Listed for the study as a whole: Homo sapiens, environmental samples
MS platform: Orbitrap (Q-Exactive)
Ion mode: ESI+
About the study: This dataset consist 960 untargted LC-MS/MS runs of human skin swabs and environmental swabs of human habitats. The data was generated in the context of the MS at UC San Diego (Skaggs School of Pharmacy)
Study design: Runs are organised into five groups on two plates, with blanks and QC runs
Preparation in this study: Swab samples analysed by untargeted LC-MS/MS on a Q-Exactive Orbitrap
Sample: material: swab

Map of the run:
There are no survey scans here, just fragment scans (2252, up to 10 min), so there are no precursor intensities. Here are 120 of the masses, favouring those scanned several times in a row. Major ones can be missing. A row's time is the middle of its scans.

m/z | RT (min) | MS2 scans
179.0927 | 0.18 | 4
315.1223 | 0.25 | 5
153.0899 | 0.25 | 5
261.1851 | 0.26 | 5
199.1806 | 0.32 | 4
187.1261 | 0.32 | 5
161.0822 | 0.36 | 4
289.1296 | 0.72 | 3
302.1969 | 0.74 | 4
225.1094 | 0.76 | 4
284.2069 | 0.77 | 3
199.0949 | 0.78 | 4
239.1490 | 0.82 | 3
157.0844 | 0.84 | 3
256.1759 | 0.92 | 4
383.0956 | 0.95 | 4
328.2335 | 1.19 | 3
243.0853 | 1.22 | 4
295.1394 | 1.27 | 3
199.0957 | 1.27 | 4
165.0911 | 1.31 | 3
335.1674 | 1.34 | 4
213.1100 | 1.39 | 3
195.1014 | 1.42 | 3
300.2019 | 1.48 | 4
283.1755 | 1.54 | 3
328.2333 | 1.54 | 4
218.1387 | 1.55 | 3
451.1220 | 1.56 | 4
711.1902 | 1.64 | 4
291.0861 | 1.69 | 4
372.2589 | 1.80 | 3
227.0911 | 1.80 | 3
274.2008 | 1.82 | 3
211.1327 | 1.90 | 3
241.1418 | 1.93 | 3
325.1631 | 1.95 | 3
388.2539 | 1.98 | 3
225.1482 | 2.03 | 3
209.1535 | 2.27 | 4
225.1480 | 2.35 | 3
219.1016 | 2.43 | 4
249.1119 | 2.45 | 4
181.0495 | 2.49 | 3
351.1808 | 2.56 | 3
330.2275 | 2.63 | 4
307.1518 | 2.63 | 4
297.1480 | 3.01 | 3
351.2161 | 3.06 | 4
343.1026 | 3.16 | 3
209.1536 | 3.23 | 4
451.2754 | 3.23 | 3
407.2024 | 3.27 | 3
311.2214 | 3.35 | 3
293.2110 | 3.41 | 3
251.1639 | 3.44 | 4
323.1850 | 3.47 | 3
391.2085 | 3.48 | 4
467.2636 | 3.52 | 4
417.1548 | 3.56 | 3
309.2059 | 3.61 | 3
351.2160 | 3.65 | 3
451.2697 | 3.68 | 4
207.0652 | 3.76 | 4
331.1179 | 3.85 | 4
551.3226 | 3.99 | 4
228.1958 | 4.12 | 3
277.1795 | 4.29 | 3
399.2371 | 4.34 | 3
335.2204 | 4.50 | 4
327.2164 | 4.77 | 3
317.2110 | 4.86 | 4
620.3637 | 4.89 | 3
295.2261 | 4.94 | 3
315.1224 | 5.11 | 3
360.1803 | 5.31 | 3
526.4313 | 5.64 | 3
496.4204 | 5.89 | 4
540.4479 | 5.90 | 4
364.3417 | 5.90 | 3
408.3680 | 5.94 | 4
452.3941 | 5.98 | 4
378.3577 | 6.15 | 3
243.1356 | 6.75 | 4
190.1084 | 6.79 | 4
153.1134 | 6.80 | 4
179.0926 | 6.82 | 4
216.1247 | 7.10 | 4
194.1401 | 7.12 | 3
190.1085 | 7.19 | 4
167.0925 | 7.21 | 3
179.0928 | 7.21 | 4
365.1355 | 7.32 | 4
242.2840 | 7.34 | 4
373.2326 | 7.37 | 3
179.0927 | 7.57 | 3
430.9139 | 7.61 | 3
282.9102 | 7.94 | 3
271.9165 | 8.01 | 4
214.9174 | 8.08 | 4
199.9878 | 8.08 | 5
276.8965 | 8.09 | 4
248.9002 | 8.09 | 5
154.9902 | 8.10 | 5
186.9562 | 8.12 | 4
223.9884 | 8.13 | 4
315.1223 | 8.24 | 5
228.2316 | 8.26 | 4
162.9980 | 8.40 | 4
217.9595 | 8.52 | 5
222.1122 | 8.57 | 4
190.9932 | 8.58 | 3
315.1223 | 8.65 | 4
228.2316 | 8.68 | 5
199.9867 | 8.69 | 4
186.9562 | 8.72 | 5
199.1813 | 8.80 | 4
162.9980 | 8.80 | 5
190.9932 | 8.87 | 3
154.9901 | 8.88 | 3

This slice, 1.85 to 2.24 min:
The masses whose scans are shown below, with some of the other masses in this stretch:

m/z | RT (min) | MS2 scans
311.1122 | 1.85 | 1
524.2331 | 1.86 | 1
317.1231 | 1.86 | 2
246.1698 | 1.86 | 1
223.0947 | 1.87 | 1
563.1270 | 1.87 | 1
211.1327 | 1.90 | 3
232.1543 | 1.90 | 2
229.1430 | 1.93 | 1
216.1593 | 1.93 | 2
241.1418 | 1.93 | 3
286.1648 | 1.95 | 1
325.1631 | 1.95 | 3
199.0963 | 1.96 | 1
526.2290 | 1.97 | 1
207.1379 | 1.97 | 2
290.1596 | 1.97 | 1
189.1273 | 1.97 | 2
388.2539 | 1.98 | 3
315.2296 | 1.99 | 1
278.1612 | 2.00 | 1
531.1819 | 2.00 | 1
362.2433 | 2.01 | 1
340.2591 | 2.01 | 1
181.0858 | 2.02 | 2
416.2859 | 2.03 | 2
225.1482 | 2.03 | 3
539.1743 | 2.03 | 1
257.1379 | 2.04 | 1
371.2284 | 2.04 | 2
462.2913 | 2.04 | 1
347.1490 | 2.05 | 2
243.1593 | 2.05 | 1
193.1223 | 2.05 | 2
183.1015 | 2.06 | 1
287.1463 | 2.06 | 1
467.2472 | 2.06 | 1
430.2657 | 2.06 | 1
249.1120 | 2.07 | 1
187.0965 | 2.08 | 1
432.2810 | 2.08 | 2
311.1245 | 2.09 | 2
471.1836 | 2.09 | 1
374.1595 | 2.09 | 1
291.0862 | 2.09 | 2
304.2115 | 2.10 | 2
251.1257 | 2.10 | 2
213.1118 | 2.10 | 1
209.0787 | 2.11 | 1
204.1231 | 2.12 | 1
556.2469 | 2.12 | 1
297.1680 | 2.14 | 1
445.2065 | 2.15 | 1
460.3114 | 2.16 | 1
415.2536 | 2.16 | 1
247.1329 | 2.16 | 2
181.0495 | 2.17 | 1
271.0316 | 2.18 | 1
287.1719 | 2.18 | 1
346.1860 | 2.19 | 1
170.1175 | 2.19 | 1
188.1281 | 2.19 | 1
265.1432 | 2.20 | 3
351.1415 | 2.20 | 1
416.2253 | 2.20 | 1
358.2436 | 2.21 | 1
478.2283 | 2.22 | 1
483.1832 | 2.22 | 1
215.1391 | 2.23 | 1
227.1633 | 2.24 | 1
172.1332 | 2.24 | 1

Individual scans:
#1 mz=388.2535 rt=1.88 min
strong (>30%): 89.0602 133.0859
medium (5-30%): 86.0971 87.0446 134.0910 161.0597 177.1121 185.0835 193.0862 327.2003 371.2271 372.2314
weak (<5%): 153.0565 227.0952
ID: Likely Octaethylene glycol, OCCOCCOCCOCCOCCOCCOCCOCCO (C16H34O9, [M+NH4]+). Confidence 0.86. Class: Organooxygen compounds.
Possible structures for C16H34O9 [M+NH4]+ (probability):
Octaethylene glycol, OCCOCCOCCOCCOCCOCCOCCOCCO: 86%
other: 14%
Fragment ions:
371.2271 = C16H35O9+ (NH3 lost)
193.0862 = C11H13O3+
177.1121 = C8H17O4+
161.0597 = C10H9O2+
133.0859 = C6H13O3+
89.0602 = C4H9O2+
87.0446 = C4H7O2+

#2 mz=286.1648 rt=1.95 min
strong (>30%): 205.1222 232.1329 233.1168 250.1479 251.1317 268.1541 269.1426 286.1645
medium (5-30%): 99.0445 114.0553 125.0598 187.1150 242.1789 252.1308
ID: Composition C14H24NO5+; not identified further.

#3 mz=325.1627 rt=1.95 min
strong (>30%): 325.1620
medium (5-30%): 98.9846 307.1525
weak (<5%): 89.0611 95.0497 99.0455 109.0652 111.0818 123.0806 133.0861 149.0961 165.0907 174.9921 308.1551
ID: Composition C15H26NaO6+; not identified further. This scan alone may not settle the call. Confidence 0.92.
Fragment ions:
325.1620 = C15H26NaO6+ (precursor)
307.1525 = C15H24NaO5+ (H2O lost)
165.0907 = C10H13O2+
149.0961 = C10H13O+
133.0861 = C6H13O3+
109.0652 = C7H9O+
95.0497 = C6H7O+

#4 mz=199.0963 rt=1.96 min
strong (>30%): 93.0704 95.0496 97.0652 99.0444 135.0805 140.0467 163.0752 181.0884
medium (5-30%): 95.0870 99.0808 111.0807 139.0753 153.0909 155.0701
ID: C10H15O4+; most likely C10H14O4 as [M+H]+. No structure assigned. Confidence 0.83.
Fragment ions:
163.0752 = C10H11O2+ (2 H2O lost)
155.0701 = C8H11O3+ (C2H4O lost)
153.0909 = C9H13O2+ (CH2O2 lost)
140.0467 = C7H8O3+•
139.0753 = C8H11O2+ (C2H4O2 lost)
111.0807 = C7H11O+ (C3H4O3 lost)
99.0808 = C6H11O+
99.0444 = C5H7O2+
97.0652 = C6H9O+
95.0496 = C6H7O+
93.0704 = C7H9+

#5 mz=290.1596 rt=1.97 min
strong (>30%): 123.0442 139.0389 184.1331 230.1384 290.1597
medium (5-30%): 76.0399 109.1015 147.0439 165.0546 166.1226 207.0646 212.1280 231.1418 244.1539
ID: C13H24NO6+; most likely C13H23NO6 as [M+H]+. No structure assigned. Confidence 0.96. Class: Carboxylic acids and derivatives.
Fragment ions:
290.1597 = C13H24NO6+ (precursor)
244.1539 = C12H22NO4+ (CH2O2 lost)
230.1384 = C11H20NO4+ (C2H4O2 lost)
212.1280 = C11H18NO3+ (C2H6O3 lost)
184.1331 = C10H18NO2+
166.1226 = C10H16NO+
147.0439 = C9H7O2+
139.0389 = C7H7O3+
123.0442 = C7H7O2+
109.1015 = C8H13+
76.0399 = C2H6NO2+

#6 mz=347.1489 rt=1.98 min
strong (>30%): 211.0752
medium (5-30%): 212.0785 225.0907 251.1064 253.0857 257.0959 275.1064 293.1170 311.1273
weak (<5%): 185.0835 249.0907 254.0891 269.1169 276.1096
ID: Tentatively Oc1ccc2cc1-c1cc(ccc1O)CC(O)C(O)CC(O)C(O)C2 or a related isomer (C19H22O6, [M+H]+). Confidence 0.51.
Possible structures for C19H22O6 [M+H]+ (probability):
Oc1ccc2cc1-c1cc(ccc1O)CC(O)C(O)CC(O)C(O)C2: 35%
Oc1ccc2cc1-c1cc(ccc1O)CC(O)C(O)C(O)CC(O)C2: 11%
other: 54%
Fragment ions:
311.1273 = C19H19O4+ (2 H2O lost)
293.1170 = C19H17O3+ (3 H2O lost)
275.1064 = C19H15O2+
269.1169 = C17H17O3+ (C2H6O3 lost)
257.0959 = C19H13O+
253.0857 = C16H13O3+
251.1064 = C17H15O2+
225.0907 = C15H13O2+
211.0752 = C14H11O2+

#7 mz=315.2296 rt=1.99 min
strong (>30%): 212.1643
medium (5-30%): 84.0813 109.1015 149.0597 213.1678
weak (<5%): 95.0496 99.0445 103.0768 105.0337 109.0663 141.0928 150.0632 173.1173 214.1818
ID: Small ions: 109.1015 C8H13+, 84.0813 C5H10N+.

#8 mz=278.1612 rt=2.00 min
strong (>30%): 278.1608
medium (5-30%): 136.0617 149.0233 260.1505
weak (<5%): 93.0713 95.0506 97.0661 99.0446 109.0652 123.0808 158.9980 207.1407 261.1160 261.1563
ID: Best ion formula, uncertain: C12H24NO6+. This ion alone may not settle the call.

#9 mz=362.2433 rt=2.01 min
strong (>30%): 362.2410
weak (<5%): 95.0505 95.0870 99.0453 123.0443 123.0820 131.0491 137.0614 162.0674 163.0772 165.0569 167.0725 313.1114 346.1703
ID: Tentative formulas, best first: C20H32N3O3+, score 0.09. Small ions: 123.0443 C7H7O2+.

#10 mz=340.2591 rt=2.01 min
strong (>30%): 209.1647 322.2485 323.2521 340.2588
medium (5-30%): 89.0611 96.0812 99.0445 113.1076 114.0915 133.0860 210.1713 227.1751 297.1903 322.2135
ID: Likely O=C1CCCCCNC(=O)CCCCCNC(=O)CCCCCN1 (C18H33N3O3, [M+H]+). Confidence 0.71.
Possible structures for C18H33N3O3 [M+H]+ (probability):
O=C1CCCCCNC(=O)CCCCCNC(=O)CCCCCN1: 71%
other: 29%
Fragment ions:
340.2588 = C18H34N3O3+ (precursor)
322.2485 = C18H32N3O2+ (H2O lost)
227.1751 = C12H23N2O2+
209.1647 = C12H21N2O+
114.0915 = C6H12NO+
113.1076 = C6H13N2+
99.0445 = C5H7O2+
96.0812 = C6H10N+

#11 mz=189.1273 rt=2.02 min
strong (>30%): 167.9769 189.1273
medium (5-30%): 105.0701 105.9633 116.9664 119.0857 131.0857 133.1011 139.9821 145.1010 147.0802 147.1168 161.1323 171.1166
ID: Precursor loses H2O to 171.1166, CO to 161.1323, C2H2O to 147.1168, C3H6 to 147.0802. Small ions: 171.1166 C13H15+, 161.1323 C12H17+, 147.1168 C11H15+, 145.1010 C11H13+, 133.1011 C10H13+, 131.0857 C10H11+, 119.0857 C9H11+, 105.0701 C8H9+.

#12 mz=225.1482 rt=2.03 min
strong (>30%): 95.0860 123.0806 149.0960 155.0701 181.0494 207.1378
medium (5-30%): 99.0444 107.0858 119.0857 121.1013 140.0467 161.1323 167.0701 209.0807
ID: C13H21O3+; most likely C13H20O3 as [M+H]+. No structure assigned. Confidence 0.96.
Fragment ions:
207.1378 = C13H19O2+ (H2O lost)
167.0701 = C9H11O3+ (C4H10 lost)
161.1323 = C12H17+ (CH2O2 + H2O lost)
155.0701 = C8H11O3+ (C5H10 lost)
149.0960 = C10H13O+ (C3H8O2 lost)
140.0467 = C7H8O3+•
121.1013 = C9H13+
119.0857 = C9H11+
107.0858 = C8H11+
99.0444 = C5H7O2+
95.0860 = C7H11+

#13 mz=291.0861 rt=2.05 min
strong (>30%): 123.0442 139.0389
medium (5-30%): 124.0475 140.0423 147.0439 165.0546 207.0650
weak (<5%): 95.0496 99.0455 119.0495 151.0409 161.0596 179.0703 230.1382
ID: Neutral formula C15H14O6 ([M+H]+); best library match epicatechin, SMILES Oc1cc(O)c2c(c1)OC(c1ccc(O)c(O)c1)C(O)C2. The spectrum does not separate it from 3`,4,4`,5,7-Pentahydroxyflavan (Oc1cc(O)c2c(c1)OC(c1ccc(O)c(O)c1)CC2O). (Phenylpropanoids and polyketides > Flavonoids).
Fragment ions:
207.0650 = C11H11O4+ (C4H4O2 lost)
179.0703 = C10H11O3+
165.0546 = C9H9O3+
161.0596 = C10H9O2+
147.0439 = C9H7O2+
139.0389 = C7H7O3+
123.0442 = C7H7O2+
119.0495 = C8H7O+
95.0496 = C6H7O+

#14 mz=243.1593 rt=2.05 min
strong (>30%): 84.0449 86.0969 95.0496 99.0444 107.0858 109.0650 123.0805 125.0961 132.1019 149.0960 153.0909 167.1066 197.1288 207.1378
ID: Precursor loses 2 H2O to 207.1378. Small ions: 109.0650 C7H9O+, 107.0858 C8H11+, 99.0444 C5H7O2+, 95.0496 C6H7O+, 86.0969 C5H12N+. Often a marker: 86.0969 (leucine or isoleucine immonium); isomers are possible.

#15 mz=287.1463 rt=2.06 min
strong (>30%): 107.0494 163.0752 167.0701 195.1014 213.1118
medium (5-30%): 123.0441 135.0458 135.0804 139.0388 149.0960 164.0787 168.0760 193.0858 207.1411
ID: Tentative formulas, best first: C12H24NaO6+, score 0.08. Small ions: 107.0494 C7H7O+.

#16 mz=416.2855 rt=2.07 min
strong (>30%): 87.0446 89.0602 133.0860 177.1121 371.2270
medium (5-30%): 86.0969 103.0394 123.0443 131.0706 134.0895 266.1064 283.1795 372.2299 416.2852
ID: C18H42NO9+; most likely C18H38O9 as [M+NH4]+. No structure assigned. Confidence 0.82. Class: Organooxygen compounds.
Possible structures for C18H38O9 [M+NH4]+ (probability):
3,6,9,12,15,18,21,24-octaoxahexacosan-1-ol, CCOCCOCCOCCOCCOCCOCCOCCOCCO: 41%
other: 59%
Fragment ions:
416.2852 = C18H42NO9+ (precursor)
371.2270 = C16H35O9+ (C2H7N lost)
177.1121 = C8H17O4+
133.0860 = C6H13O3+
131.0706 = C6H11O3+
123.0443 = C7H7O2+
103.0394 = C4H7O3+
89.0602 = C4H9O2+
87.0446 = C4H7O2+

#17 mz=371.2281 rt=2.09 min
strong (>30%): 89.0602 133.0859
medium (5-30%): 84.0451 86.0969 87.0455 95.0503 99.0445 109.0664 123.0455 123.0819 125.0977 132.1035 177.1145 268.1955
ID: This mass peaks at the same time as that of scan 1, and together they fit one molecule, C16H34O9, as [M+NH4]+ there and [M+H]+ here. From this scan alone: Small ions: 99.0445 C5H7O2+, 89.0602 C4H9O2+, 86.0969 C5H12N+, 84.0451 C4H6NO+. Often a marker: 89.0602 (polyethylene glycol unit), 86.0969 (leucine or isoleucine immonium); isomers are possible.

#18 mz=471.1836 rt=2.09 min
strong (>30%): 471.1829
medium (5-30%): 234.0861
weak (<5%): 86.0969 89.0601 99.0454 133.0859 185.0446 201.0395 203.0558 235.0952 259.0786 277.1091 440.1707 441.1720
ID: Small ions: 89.0601 C4H9O2+, 86.0969 C5H12N+. Often a marker: 89.0601 (polyethylene glycol unit); isomers are possible.

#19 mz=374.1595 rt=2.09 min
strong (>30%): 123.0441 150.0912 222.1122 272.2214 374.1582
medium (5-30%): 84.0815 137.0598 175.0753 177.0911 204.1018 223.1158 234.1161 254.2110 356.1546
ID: C20H24NO6+; most likely C20H23NO6 as [M+H]+. No structure assigned. Confidence 0.91.
Fragment ions:
374.1582 = C20H24NO6+ (precursor)
222.1122 = C12H16NO3+
204.1018 = C12H14NO2+
177.0911 = C11H13O2+
175.0753 = C11H11O2+
150.0912 = C9H12NO+
137.0598 = C8H9O2+
123.0441 = C7H7O2+
84.0815 = C5H10N+

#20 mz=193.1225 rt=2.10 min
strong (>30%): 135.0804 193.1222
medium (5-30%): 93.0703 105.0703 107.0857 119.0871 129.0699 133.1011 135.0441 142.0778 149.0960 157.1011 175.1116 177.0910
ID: Level 4: C12H17O2+.
Fragment ions:
193.1222 = C12H17O2+ (precursor)
177.0910 = C11H13O2+ (CH4 lost)
175.1116 = C12H15O+ (H2O lost)
157.1011 = C12H13+ (2 H2O lost)
149.0960 = C10H13O+ (C2H4O lost)
142.0778 = C11H10+•
135.0441 = C8H7O2+ (C4H10 lost)
133.1011 = C10H13+ (C2H4O2 lost)
129.0699 = C10H9+
107.0857 = C8H11+ (C4H6O2 lost)
105.0703 = C8H9+ (C4H8O2 lost)
93.0703 = C7H9+

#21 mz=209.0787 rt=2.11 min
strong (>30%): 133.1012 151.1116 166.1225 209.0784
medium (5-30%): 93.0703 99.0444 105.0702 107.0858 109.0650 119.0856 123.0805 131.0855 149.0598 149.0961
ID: Small ions: 109.0650 C7H9O+, 107.0858 C8H11+, 99.0444 C5H7O2+, 93.0703 C7H9+.

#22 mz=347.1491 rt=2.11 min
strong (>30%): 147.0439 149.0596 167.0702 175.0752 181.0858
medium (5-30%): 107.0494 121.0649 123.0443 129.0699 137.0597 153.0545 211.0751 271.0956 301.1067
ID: Composition C19H23O6+; not identified further. Confidence 1.00.
Fragment ions:
301.1067 = C17H17O5+ (C2H6O lost)
211.0751 = C14H11O2+
181.0858 = C10H13O3+
175.0752 = C11H11O2+
167.0702 = C9H11O3+
153.0545 = C8H9O3+
149.0596 = C9H9O2+
147.0439 = C9H7O2+
137.0597 = C8H9O2+
129.0699 = C10H9+
123.0443 = C7H7O2+
121.0649 = C8H9O+
107.0494 = C7H7O+

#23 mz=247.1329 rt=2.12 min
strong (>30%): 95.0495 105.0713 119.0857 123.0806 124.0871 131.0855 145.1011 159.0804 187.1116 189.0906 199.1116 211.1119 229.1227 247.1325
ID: Composition C15H19O3+; not identified further. Confidence 1.00.
Fragment ions:
247.1325 = C15H19O3+ (precursor)
229.1227 = C15H17O2+ (H2O lost)
211.1119 = C15H15O+ (2 H2O lost)
199.1116 = C14H15O+ (CH4O2 lost)
189.0906 = C12H13O2+ (C3H6O lost)
187.1116 = C13H15O+ (C2H4O2 lost)
159.0804 = C11H11O+ (C4H8O2 lost)
145.1011 = C11H13+
131.0855 = C10H11+
119.0857 = C9H11+
95.0495 = C6H7O+

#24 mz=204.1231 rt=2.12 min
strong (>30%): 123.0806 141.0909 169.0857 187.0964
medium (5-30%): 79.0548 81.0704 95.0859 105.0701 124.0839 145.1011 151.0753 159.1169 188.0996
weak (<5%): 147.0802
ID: Composition C9H18NO4+; not identified further. Confidence 1.00.
Fragment ions:
187.0964 = C9H15O4+ (NH3 lost)
169.0857 = C9H13O3+ (H2O + NH3 lost)
151.0753 = C9H11O2+ (2 H2O + NH3 lost)
141.0909 = C8H13O2+ (CH5NO2 lost)
105.0701 = C8H9+
95.0859 = C7H11+
81.0704 = C6H9+
79.0548 = C6H7+

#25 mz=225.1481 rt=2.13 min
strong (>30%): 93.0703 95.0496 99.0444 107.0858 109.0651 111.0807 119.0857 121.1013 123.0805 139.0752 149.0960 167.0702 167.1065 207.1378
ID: Composition C13H21O3+; not identified further. Confidence 1.00.
Fragment ions:
207.1378 = C13H19O2+ (H2O lost)
167.1065 = C10H15O2+ (C3H6O lost)
167.0702 = C9H11O3+ (C4H10 lost)
149.0960 = C10H13O+ (C3H8O2 lost)
139.0752 = C8H11O2+ (C5H10O lost)
121.1013 = C9H13+
119.0857 = C9H11+
111.0807 = C7H11O+
109.0651 = C7H9O+
107.0858 = C8H11+
99.0444 = C5H7O2+
95.0496 = C6H7O+
93.0703 = C7H9+

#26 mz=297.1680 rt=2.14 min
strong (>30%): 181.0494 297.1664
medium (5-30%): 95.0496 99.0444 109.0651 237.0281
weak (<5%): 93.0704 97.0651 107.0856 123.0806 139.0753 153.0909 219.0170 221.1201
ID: Best ion formula, uncertain: C14H26NaO5+. Confidence 0.68.
Fragment ions:
297.1664 = C14H26NaO5+ (precursor)
153.0909 = C9H13O2+
139.0753 = C8H11O2+
109.0651 = C7H9O+
107.0856 = C8H11+
99.0444 = C5H7O2+
97.0651 = C6H9O+
95.0496 = C6H7O+
93.0704 = C7H9+

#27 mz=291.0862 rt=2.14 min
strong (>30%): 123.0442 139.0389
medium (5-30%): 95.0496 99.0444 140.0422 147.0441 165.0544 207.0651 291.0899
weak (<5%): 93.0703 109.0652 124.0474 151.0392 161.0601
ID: C15H14O6, [M+H]+: epicatechin or an isomer (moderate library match). Oc1cc(O)c2c(c1)OC(c1ccc(O)c(O)c1)C(O)C2 The spectrum does not separate it from 3`,4,4`,5,7-Pentahydroxyflavan (Oc1cc(O)c2c(c1)OC(c1ccc(O)c(O)c1)CC2O). Belongs to Phenylpropanoids and polyketides / Flavonoids.
Fragment ions:
291.0899 = C15H15O6+ (precursor)
207.0651 = C11H11O4+ (C4H4O2 lost)
165.0544 = C9H9O3+
161.0601 = C10H9O2+
151.0392 = C8H7O3+
147.0441 = C9H7O2+
139.0389 = C7H7O3+
123.0442 = C7H7O2+
95.0496 = C6H7O+

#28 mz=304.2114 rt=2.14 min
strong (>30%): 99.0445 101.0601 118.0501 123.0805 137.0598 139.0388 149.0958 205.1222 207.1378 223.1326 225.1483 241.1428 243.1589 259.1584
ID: Best ion formula, uncertain: C15H30NO5+. This scan alone may not settle the call. Confidence 0.75.
Fragment ions:
243.1589 = C13H23O4+ (C2H7NO lost)
241.1428 = C13H21O4+
225.1483 = C13H21O3+
223.1326 = C13H19O3+
207.1378 = C13H19O2+
205.1222 = C13H17O2+
149.0958 = C10H13O+
139.0388 = C7H7O3+
137.0598 = C8H9O2+
101.0601 = C5H9O2+
99.0445 = C5H7O2+

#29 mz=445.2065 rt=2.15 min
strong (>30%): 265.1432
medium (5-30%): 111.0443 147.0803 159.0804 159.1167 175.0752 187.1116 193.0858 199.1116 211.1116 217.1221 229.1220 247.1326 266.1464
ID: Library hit: CC(C=CC1(O)C2(C)COC1(C)CC(OC1OC(CO)C(O)C(O)C1O)C2)=CC(=O)O; C21H32O10; [M+H]+. Regioisomers cannot be ruled out by MS2. Compound class: Prenol lipids.
Fragment ions:
265.1432 = C15H21O4+
247.1326 = C15H19O3+
229.1220 = C15H17O2+
217.1221 = C14H17O2+
211.1116 = C15H15O+
199.1116 = C14H15O+
193.0858 = C11H13O3+
187.1116 = C13H15O+
175.0752 = C11H11O2+
159.1167 = C12H15+
159.0804 = C11H11O+
147.0803 = C10H11O+
111.0443 = C6H7O2+

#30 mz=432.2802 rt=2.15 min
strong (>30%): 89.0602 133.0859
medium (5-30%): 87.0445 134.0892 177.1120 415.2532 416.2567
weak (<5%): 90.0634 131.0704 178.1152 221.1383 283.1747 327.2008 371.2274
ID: Likely Nonaethylene glycol, OCCOCCOCCOCCOCCOCCOCCOCCOCCO (C18H38O10, [M+NH4]+). Confidence 0.88. Class: Organooxygen compounds.
Possible structures for C18H38O10 [M+NH4]+ (probability):
Nonaethylene glycol, OCCOCCOCCOCCOCCOCCOCCOCCOCCO: 88%
other: 12%
Fragment ions:
415.2532 = C18H39O10+ (NH3 lost)
177.1120 = C8H17O4+
133.0859 = C6H13O3+
89.0602 = C4H9O2+
87.0445 = C4H7O2+

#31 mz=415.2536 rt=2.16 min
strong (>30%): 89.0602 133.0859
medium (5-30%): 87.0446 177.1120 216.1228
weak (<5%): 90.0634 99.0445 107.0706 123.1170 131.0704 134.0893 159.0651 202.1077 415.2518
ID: Elutes with scan 30, and the two masses fit one molecule, C18H38O10, as [M+NH4]+ there and [M+H]+ here. Level 3: C18H38O10 | [M+H]+ | Nonaethylene glycol or isomer | OCCOCCOCCOCCOCCOCCOCCOCCOCCO. Compound class: Organic oxygen compounds > Organooxygen compounds.
Fragment ions:
415.2518 = C18H39O10+ (precursor)
177.1120 = C8H17O4+
133.0859 = C6H13O3+
131.0704 = C6H11O3+
107.0706 = C4H11O3+
89.0602 = C4H9O2+
87.0446 = C4H7O2+

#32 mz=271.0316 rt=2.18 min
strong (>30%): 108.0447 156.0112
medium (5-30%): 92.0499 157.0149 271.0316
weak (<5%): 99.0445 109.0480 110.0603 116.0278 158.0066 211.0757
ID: Neutral formula C9H10N4O2S2 ([M+H]+); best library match sulfamethizole, SMILES Nc1ccc(S(=O)(=O)Nc2nnc(C)s2)cc1. Class: Benzenoids > Benzene and substituted derivatives.
Fragment ions:
271.0316 = C9H11N4O2S2+ (precursor)
156.0112 = C6H6NO2S+
116.0278 = C3H6N3S+
108.0447 = C6H6NO+
92.0499 = C6H6N+

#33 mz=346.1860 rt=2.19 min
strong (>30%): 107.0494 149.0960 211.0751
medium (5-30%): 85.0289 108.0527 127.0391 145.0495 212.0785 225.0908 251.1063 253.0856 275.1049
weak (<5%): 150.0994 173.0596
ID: C16H28NO7+; most likely C16H24O7 as [M+NH4]+. No structure assigned. Confidence 0.99.
Possible structures for C16H24O7 [M+NH4]+ (probability):
Rhododendrin, CC(CCc1ccc(O)cc1)OC1OC(CO)C(O)C(O)C1O: 46%
CC(O)CCc1ccc(OC2OC(CO)C(O)C(O)C2O)cc1: 17%
other: 37%
Fragment ions:
173.0596 = C11H9O2+
149.0960 = C10H13O+
145.0495 = C6H9O4+
127.0391 = C6H7O3+
107.0494 = C7H7O+
85.0289 = C4H5O2+

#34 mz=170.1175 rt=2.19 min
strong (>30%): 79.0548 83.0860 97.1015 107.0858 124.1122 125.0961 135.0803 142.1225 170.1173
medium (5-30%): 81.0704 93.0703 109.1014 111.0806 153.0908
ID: Composition C9H16NO2+; not identified further. Confidence 1.00.
Fragment ions:
170.1173 = C9H16NO2+ (precursor)
153.0908 = C9H13O2+ (NH3 lost)
142.1225 = C8H16NO+ (CO lost)
124.1122 = C8H14N+ (CH2O2 lost)
111.0806 = C7H11O+ (C2H5NO lost)
109.1014 = C8H13+ (CH3NO2 lost)
107.0858 = C8H11+ (CH5NO2 lost)
97.1015 = C7H13+ (C2H3NO2 lost)
93.0703 = C7H9+ (C2H7NO2 lost)
83.0860 = C6H11+ (C3H5NO2 lost)
81.0704 = C6H9+ (C3H7NO2 lost)
79.0548 = C6H7+ (C3H9NO2 lost)

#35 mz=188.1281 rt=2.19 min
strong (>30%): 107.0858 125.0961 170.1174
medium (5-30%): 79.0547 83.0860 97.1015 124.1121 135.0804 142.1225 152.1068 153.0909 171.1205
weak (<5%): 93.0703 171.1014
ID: [M+H]+ of C9H17NO3; best candidate, uncertain: 9-amino-9-oxononanoic acid, NC(=O)CCCCCCCC(=O)O. Confidence 0.53. Class: Fatty Acyls.
Possible structures for C9H17NO3 [M+H]+ (probability):
9-amino-9-oxononanoic acid, NC(=O)CCCCCCCC(=O)O: 53%
8-amino-7-oxononanoic acid, CC(N)C(=O)CCCCCC(=O)O: 7%
8-amino-2-methyl-8-oxooctanoic acid, CC(CCCCCC(N)=O)C(=O)O: 5%
other: 35%
Fragment ions:
170.1174 = C9H16NO2+ (H2O lost)
153.0909 = C9H13O2+ (H2O + NH3 lost)
152.1068 = C9H14NO+ (2 H2O lost)
142.1225 = C8H16NO+ (CH2O2 lost)
124.1121 = C8H14N+ (CH2O2 + H2O lost)
107.0858 = C8H11+
97.1015 = C7H13+ (C2H5NO3 lost)
93.0703 = C7H9+
83.0860 = C6H11+
79.0547 = C6H7+

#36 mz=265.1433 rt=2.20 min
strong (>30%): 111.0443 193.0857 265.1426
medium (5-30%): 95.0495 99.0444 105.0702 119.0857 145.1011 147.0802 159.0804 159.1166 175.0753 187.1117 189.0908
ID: Composition C15H21O4+; not identified further. Confidence 1.00.
Fragment ions:
265.1426 = C15H21O4+ (precursor)
193.0857 = C11H13O3+ (C4H8O lost)
189.0908 = C12H13O2+ (C3H8O2 lost)
187.1117 = C13H15O+ (C2H6O3 lost)
175.0753 = C11H11O2+ (C4H10O2 lost)
159.1166 = C12H15+
159.0804 = C11H11O+
147.0802 = C10H11O+
145.1011 = C11H13+
119.0857 = C9H11+
111.0443 = C6H7O2+
105.0702 = C8H9+
99.0444 = C5H7O2+
95.0495 = C6H7O+

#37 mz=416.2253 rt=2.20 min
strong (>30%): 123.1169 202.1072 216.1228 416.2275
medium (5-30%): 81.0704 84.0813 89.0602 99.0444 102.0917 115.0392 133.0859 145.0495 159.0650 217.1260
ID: C20H34NO8+; most likely C20H33NO8 as [M+H]+. No structure assigned. Confidence 0.96.
Fragment ions:
416.2275 = C20H34NO8+ (precursor)
216.1228 = C10H18NO4+
202.1072 = C9H16NO4+
159.0650 = C7H11O4+
145.0495 = C6H9O4+
133.0859 = C6H13O3+
123.1169 = C9H15+
115.0392 = C5H7O3+
102.0917 = C5H12NO+
99.0444 = C5H7O2+
89.0602 = C4H9O2+
84.0813 = C5H10N+
81.0704 = C6H9+

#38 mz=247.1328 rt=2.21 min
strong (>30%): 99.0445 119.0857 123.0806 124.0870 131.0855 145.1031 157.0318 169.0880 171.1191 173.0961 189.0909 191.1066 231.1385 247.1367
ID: Composition C15H19O3+; not identified further. Confidence 1.00.
Fragment ions:
191.1066 = C12H15O2+ (C3H4O lost)
189.0909 = C12H13O2+ (C3H6O lost)
173.0961 = C12H13O+ (C3H6O2 lost)
131.0855 = C10H11+
119.0857 = C9H11+
99.0445 = C5H7O2+

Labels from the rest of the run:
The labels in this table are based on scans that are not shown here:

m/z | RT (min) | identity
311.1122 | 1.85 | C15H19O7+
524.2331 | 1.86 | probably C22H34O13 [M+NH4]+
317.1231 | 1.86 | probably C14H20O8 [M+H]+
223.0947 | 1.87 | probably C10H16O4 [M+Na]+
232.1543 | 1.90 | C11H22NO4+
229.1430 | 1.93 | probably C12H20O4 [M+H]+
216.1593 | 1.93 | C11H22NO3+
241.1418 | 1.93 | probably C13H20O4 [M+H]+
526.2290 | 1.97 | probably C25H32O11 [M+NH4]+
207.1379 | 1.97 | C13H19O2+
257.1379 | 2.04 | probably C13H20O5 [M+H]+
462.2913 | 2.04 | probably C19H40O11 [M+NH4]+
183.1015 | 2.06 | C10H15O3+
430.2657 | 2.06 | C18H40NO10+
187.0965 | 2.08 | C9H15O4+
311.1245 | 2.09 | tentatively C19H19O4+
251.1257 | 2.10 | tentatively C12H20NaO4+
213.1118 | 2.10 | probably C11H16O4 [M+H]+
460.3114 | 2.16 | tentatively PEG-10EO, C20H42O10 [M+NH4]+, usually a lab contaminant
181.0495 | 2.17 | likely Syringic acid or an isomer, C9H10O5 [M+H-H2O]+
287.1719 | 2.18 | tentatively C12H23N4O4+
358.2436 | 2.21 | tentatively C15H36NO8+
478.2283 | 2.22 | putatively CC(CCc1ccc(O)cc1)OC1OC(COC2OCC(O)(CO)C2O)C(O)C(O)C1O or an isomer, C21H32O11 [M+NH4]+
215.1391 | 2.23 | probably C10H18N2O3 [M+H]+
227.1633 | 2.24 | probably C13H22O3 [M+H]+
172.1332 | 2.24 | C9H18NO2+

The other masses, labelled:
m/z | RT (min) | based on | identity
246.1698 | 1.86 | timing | probably [M+NH4]+ of the molecule that gives 229.1430 (C12H20O4)
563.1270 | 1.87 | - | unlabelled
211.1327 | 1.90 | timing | probably [M+H-H2O]+ of the molecule that gives 229.1430 (C12H20O4)
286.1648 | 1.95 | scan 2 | probably C14H24NO5+
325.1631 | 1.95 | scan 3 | probably C15H26NaO6+
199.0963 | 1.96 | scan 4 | probably C10H14O4 [M+H]+
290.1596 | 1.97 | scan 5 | probably C13H23NO6 [M+H]+
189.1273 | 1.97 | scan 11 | unlabelled
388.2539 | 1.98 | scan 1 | likely Octaethylene glycol, C16H34O9 [M+NH4]+, usually a lab contaminant
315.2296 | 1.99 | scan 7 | unlabelled
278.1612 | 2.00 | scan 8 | tentatively C12H24NO6+
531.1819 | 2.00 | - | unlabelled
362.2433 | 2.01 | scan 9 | unlabelled
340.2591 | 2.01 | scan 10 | likely O=C1CCCCCNC(=O)CCCCCNC(=O)CCCCCN1, C18H33N3O3 [M+H]+, usually a lab contaminant
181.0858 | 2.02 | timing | probably [M+H-H2O]+ of the molecule that gives 199.0963 (C10H14O4)
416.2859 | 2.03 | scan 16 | probably C18H38O9 [M+NH4]+, in a PEG-type series, so probably a contaminant
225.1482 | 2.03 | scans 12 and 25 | probably C13H20O3 [M+H]+
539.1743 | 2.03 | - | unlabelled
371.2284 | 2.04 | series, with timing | probably [M+H]+ of the molecule that gives 388.2539 (likely Octaethylene glycol), usually a lab contaminant
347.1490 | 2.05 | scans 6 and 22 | tentatively Oc1ccc2cc1-c1cc(ccc1O)CC(O)C(O)CC(O)C(O)C2 or an isomer, C19H22O6 [M+H]+
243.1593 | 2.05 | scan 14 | unlabelled
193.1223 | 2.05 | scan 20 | C12H17O2+
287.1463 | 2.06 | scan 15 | unlabelled
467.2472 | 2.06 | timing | probably [M+Na]+ of the molecule that gives 462.2913 (C19H40O11)
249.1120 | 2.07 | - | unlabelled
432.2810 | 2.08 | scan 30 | likely Nonaethylene glycol, C18H38O10 [M+NH4]+, usually a lab contaminant
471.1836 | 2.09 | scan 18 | unlabelled
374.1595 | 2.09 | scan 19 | probably C20H23NO6 [M+H]+
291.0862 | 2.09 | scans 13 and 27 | putatively epicatechin or an isomer, C15H14O6 [M+H]+
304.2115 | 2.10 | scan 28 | tentatively C15H30NO5+
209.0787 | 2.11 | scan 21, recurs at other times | unlabelled (perhaps background, or a peak's tail)
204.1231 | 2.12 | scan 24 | C9H18NO4+
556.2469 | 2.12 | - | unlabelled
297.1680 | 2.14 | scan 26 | tentatively C14H26NaO5+
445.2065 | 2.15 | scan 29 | putatively CC(C=CC1(O)C2(C)COC1(C)CC(OC1OC(CO)C(O)C(O)C1O)C2)=CC(=O)O or an isomer, C21H32O10 [M+H]+
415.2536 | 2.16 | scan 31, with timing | probably [M+H]+ of the molecule that gives 432.2810 (likely Nonaethylene glycol), usually a lab contaminant
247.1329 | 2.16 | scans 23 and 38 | C15H19O3+
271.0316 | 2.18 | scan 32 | putatively sulfamethizole, C9H10N4O2S2 [M+H]+, often an added standard
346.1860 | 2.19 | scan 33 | probably C16H24O7 [M+NH4]+
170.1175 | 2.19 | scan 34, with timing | probably [M+H-H2O]+ of the molecule that gives 188.1281 (tentatively 9-amino-9-oxononanoic acid)
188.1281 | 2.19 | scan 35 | tentatively 9-amino-9-oxononanoic acid, C9H17NO3 [M+H]+
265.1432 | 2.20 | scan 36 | C15H21O4+
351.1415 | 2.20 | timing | probably [M+Na]+ of the molecule that gives 346.1860 (C16H24O7)
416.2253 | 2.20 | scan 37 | probably C20H33NO8 [M+H]+
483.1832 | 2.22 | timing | probably [M+Na]+ of the molecule that gives 478.2283 (C21H32O11)

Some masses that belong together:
- At 1.93 min, 3 masses probably come from one molecule, C12H20O4: 229.1430 [M+H]+, 246.1698 [M+NH4]+ and 211.1327 [M+H-H2O]+.
- At 1.96 min, 2 masses probably come from one molecule, C10H14O4: 199.0963 [M+H]+ and 181.0858 [M+H-H2O]+.
- At 1.98 min, 2 masses probably come from one molecule, likely Octaethylene glycol (C16H34O9), usually a lab contaminant: 388.2539 [M+NH4]+ and 371.2284 [M+H]+.
- At 2.04 min, 2 masses probably come from one molecule, C19H40O11: 462.2913 [M+NH4]+ and 467.2472 [M+Na]+.
- At 2.08 min, 2 masses probably come from one molecule, likely Nonaethylene glycol (C18H38O10), usually a lab contaminant: 432.2810 [M+NH4]+ and 415.2536 [M+H]+.
- At 2.19 min, 2 masses probably come from one molecule, C16H24O7: 346.1860 [M+NH4]+ and 351.1415 [M+Na]+.
- At 2.19 min, 2 masses probably come from one molecule, tentatively 9-amino-9-oxononanoic acid (C9H17NO3): 188.1281 [M+H]+ and 170.1175 [M+H-H2O]+.
- At 2.22 min, 2 masses probably come from one molecule, putatively CC(CCc1ccc(O)cc1)OC1OC(COC2OCC(O)(CO)C2O)C(O)C(O)C1O or an isomer (C21H32O11): 478.2283 [M+NH4]+ and 483.1832 [M+Na]+.